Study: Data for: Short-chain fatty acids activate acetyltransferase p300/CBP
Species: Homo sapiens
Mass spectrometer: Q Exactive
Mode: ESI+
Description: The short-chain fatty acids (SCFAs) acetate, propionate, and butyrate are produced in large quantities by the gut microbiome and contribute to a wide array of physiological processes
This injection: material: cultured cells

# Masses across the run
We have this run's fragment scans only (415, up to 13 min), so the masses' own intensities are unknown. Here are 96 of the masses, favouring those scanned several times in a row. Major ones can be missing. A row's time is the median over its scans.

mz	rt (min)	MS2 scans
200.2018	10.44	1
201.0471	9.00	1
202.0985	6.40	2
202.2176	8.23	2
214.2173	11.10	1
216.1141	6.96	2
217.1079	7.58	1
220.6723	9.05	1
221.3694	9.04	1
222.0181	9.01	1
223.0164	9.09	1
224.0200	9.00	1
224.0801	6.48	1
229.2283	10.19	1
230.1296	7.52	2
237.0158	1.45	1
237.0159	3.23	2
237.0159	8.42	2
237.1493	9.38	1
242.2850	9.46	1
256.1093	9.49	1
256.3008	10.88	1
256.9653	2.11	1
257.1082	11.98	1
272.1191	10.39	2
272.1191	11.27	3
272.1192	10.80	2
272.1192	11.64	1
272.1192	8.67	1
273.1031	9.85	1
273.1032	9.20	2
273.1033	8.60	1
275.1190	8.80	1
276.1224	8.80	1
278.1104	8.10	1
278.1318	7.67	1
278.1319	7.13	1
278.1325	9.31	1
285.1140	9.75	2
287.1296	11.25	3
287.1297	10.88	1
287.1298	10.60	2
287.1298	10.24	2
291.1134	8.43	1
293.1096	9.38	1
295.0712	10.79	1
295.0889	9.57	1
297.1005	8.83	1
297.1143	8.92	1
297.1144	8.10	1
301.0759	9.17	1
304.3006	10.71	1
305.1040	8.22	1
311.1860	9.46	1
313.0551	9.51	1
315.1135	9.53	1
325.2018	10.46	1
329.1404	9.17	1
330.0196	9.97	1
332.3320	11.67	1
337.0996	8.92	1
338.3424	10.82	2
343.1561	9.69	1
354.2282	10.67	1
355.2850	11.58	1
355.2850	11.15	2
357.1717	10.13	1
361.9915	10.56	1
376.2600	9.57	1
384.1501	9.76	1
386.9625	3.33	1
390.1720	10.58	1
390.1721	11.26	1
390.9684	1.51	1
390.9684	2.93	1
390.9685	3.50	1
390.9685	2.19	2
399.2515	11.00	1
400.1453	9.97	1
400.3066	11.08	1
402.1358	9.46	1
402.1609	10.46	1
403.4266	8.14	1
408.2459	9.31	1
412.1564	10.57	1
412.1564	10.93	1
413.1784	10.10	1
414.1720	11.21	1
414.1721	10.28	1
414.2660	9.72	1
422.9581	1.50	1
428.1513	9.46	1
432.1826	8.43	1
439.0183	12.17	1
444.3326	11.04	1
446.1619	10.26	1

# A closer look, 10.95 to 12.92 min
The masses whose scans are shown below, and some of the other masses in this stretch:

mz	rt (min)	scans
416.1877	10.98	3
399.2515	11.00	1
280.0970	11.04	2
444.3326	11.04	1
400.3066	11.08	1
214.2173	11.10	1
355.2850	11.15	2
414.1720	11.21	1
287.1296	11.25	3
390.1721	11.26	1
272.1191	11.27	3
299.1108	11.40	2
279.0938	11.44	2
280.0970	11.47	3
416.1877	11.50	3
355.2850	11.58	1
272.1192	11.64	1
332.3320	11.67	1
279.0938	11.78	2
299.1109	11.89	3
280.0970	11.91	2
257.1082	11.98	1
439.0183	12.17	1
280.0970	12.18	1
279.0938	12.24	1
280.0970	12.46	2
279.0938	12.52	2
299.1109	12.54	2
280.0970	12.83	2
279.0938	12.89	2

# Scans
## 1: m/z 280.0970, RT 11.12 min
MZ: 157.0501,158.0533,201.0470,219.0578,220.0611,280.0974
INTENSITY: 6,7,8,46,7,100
Ion formula probably C18H16OP+. The selected precursor is its M+1 isotope peak.

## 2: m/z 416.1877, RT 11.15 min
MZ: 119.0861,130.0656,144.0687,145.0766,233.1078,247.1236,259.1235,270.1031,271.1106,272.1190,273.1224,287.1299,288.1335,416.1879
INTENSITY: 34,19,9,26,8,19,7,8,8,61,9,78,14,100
By mass alone: 145.0766 C9H9N2+, 130.0656 C9H8N+, 119.0861 C9H11+. Possible markers: 130.0656 (indole methylene).

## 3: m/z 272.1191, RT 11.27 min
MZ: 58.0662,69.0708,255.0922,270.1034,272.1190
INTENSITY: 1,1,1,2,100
Likely formula C18H13N3 ([M+H]+, ion C18H14N3+).

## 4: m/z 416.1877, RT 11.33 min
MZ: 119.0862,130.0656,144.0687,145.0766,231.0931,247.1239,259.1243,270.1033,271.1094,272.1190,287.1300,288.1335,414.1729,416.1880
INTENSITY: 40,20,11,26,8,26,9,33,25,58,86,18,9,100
By mass alone: 145.0766 C9H9N2+, 130.0656 C9H8N+, 119.0862 C9H11+. Possible markers: 130.0656 (indole methylene). Formula candidates: C27H22N5+, score 0.09.

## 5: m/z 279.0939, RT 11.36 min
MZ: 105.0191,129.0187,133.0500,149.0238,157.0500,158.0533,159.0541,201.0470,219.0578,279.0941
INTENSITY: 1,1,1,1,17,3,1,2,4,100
Ion formula probably C18H16OP+.

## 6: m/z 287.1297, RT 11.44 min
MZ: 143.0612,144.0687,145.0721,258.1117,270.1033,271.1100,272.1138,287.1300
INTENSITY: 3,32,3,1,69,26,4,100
Ion formula probably C18H15N4+. (p = 0.67).
Assigned peaks:
- 144.0687 C9H8N2+•
- 270.1033 C18H12N3+ loss of NH3
- 287.1300 C18H15N4+ (precursor)
Structure candidates for C18H14N4 [M+H]+, most likely first:
- Nc1ccc(-c2ccc(N)c3cccnc23)c2ncccc12 (in silico) (0.11)
- none of these (0.89)

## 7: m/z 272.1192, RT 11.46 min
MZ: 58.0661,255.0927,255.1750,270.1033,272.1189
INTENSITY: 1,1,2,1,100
Ion formula C18H14N3+; adduct and structure open. This scan alone may not settle the call.

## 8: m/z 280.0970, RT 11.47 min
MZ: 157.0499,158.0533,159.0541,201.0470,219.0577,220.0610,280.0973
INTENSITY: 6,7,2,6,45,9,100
Ion formula probably C18H16OP+. The selected precursor is its M+1 isotope peak.

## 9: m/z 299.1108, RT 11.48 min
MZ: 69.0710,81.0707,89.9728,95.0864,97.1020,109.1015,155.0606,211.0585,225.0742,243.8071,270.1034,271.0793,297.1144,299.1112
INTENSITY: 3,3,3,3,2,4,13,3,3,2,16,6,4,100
Ion formula C12H20NaO7+; adduct and structure open. This scan alone may not settle the call.

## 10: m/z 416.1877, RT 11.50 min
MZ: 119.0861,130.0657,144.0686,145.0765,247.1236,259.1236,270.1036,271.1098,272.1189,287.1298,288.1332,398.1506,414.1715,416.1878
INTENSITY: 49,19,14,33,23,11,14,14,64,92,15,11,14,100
By mass alone: 145.0765 C9H9N2+, 130.0657 C9H8N+, 119.0861 C9H11+. Possible markers: 130.0657 (indole methylene).

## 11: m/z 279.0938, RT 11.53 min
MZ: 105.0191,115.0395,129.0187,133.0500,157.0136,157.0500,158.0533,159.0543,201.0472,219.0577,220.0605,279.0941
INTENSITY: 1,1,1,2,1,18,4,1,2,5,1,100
Ion formula probably C18H16OP+.

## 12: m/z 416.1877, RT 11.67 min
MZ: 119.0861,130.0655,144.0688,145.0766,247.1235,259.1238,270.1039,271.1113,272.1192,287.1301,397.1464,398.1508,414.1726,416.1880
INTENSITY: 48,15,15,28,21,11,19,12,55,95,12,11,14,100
By mass alone: 145.0766 C9H9N2+, 130.0655 C9H8N+, 119.0861 C9H11+. Possible markers: 130.0655 (indole methylene).

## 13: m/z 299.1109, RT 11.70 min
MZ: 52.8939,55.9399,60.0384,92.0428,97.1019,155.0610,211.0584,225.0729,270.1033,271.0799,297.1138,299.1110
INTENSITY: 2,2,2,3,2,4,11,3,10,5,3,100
[M+Na]+ of C12H20O7, probably Triethyl citrate, CCOC(=O)CC(O)(CC(=O)OCC)C(=O)OCC.

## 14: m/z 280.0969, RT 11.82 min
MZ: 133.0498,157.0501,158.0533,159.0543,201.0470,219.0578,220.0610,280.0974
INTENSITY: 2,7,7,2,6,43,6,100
Ion formula probably C18H16OP+. The selected precursor is its M+1 isotope peak.

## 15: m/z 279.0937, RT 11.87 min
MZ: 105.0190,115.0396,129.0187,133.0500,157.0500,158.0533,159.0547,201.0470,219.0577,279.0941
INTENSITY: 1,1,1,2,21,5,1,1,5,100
Ion formula probably C18H16OP+.

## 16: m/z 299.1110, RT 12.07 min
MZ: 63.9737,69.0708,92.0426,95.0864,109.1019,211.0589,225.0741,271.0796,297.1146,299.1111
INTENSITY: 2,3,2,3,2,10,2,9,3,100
[M+Na]+ of C12H20O7, probably Triethyl citrate, CCOC(=O)CC(O)(CC(=O)OCC)C(=O)OCC. (p = 0.88). Class: Carboxylic acids and derivatives.
Assigned peaks:
- 69.0708 C5H9+
- 95.0864 C7H11+
- 109.1019 C8H13+ loss of C4H7NaO7
- 211.0589 C8H12NaO5+ loss of C4H8O2
- 225.0741 C9H14NaO5+ loss of C3H6O2
- 271.0796 C10H16NaO7+ loss of C2H4
- 299.1111 C12H20NaO7+ (precursor)
Structure candidates for C12H20O7 [M+Na]+, most likely first:
- Triethyl citrate, CCOC(=O)CC(O)(CC(=O)OCC)C(=O)OCC (0.88)
- none of these (0.12)

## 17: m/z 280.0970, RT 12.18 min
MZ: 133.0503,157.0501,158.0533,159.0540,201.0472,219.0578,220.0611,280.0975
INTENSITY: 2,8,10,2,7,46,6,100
Ion formula probably C18H16OP+. The selected precursor is its M+1 isotope peak.

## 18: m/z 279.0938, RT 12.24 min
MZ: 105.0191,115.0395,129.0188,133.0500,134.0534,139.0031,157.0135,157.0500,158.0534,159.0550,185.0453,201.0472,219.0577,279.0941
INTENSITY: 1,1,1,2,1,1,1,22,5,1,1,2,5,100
Ion formula probably C18H16OP+.

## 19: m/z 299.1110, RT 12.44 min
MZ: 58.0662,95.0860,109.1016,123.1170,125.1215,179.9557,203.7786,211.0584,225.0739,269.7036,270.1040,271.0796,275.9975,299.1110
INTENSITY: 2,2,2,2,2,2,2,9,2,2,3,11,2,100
[M+Na]+ of C12H20O7, probably Triethyl citrate, CCOC(=O)CC(O)(CC(=O)OCC)C(=O)OCC. (p = 0.89). Class: Carboxylic acids and derivatives.
Assigned peaks:
- 95.0860 C7H11+
- 109.1016 C8H13+ loss of C4H7NaO7
- 123.1170 C9H15+ loss of C3H5NaO7
- 211.0584 C8H12NaO5+ loss of C4H8O2
- 225.0739 C9H14NaO5+ loss of C3H6O2
- 271.0796 C10H16NaO7+ loss of C2H4
- 299.1110 C12H20NaO7+ (precursor)
Structure candidates for C12H20O7 [M+Na]+, most likely first:
- Triethyl citrate, CCOC(=O)CC(O)(CC(=O)OCC)C(=O)OCC (0.89)
- none of these (0.11)

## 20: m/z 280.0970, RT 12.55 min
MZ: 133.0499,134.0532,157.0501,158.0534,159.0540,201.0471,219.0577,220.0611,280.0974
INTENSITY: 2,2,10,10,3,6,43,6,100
Ion formula probably C18H16OP+. The selected precursor is its M+1 isotope peak.

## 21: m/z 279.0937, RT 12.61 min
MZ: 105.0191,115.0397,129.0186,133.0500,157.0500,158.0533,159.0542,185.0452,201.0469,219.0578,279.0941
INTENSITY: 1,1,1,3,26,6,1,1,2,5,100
Ion formula probably C18H16OP+.

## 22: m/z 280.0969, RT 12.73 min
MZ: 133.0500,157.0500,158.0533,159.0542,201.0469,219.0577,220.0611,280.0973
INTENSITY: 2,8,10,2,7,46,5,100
Ion formula probably C18H16OP+. The selected precursor is its M+1 isotope peak.

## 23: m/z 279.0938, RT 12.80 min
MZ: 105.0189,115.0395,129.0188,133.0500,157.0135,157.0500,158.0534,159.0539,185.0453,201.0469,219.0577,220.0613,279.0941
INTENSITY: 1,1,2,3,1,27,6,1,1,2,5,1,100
Ion formula probably C18H16OP+.

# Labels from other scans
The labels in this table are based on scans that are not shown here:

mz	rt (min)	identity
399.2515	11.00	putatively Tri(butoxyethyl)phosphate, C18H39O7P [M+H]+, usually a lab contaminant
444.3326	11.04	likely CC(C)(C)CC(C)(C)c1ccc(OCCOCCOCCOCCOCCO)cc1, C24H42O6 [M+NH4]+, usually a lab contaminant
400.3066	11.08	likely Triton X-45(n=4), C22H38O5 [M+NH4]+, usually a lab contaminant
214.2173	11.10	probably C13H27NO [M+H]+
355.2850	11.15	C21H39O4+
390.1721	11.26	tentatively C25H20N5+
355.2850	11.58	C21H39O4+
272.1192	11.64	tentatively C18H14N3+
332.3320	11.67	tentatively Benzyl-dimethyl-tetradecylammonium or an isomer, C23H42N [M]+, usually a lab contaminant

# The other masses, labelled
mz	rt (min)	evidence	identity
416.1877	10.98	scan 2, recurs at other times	no label (perhaps background, or a peak's tail)
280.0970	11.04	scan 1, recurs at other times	perhaps an isotope peak of C18H16OP+ (perhaps background, or a peak's tail)
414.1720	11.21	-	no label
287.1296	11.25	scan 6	tentatively C18H15N4+
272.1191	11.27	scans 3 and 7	probably C18H13N3 [M+H]+
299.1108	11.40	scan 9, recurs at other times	probably C12H20NaO7+ (perhaps background, or a peak's tail)
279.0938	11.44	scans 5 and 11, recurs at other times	tentatively C18H16OP+ (perhaps background, or a peak's tail)
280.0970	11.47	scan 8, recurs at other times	perhaps an isotope peak of C18H16OP+ (perhaps background, or a peak's tail)
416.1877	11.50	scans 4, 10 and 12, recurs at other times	no label (perhaps background, or a peak's tail)
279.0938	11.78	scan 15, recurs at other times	tentatively C18H16OP+ (perhaps background, or a peak's tail)
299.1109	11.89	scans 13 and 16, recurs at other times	likely Triethyl citrate, C12H20O7 [M+Na]+, usually a lab contaminant (perhaps background, or a peak's tail)
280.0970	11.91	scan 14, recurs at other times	perhaps an isotope peak of C18H16OP+ (perhaps background, or a peak's tail)
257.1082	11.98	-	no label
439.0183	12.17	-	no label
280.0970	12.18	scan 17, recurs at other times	perhaps an isotope peak of C18H16OP+ (perhaps background, or a peak's tail)
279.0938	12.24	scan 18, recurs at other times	tentatively C18H16OP+ (perhaps background, or a peak's tail)
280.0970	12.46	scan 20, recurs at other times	perhaps an isotope peak of C18H16OP+ (perhaps background, or a peak's tail)
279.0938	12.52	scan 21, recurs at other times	tentatively C18H16OP+ (perhaps background, or a peak's tail)
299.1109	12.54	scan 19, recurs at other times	likely Triethyl citrate, C12H20O7 [M+Na]+, usually a lab contaminant (perhaps background, or a peak's tail)
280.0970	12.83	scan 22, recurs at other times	perhaps an isotope peak of C18H16OP+ (perhaps background, or a peak's tail)
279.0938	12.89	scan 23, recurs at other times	tentatively C18H16OP+ (perhaps background, or a peak's tail)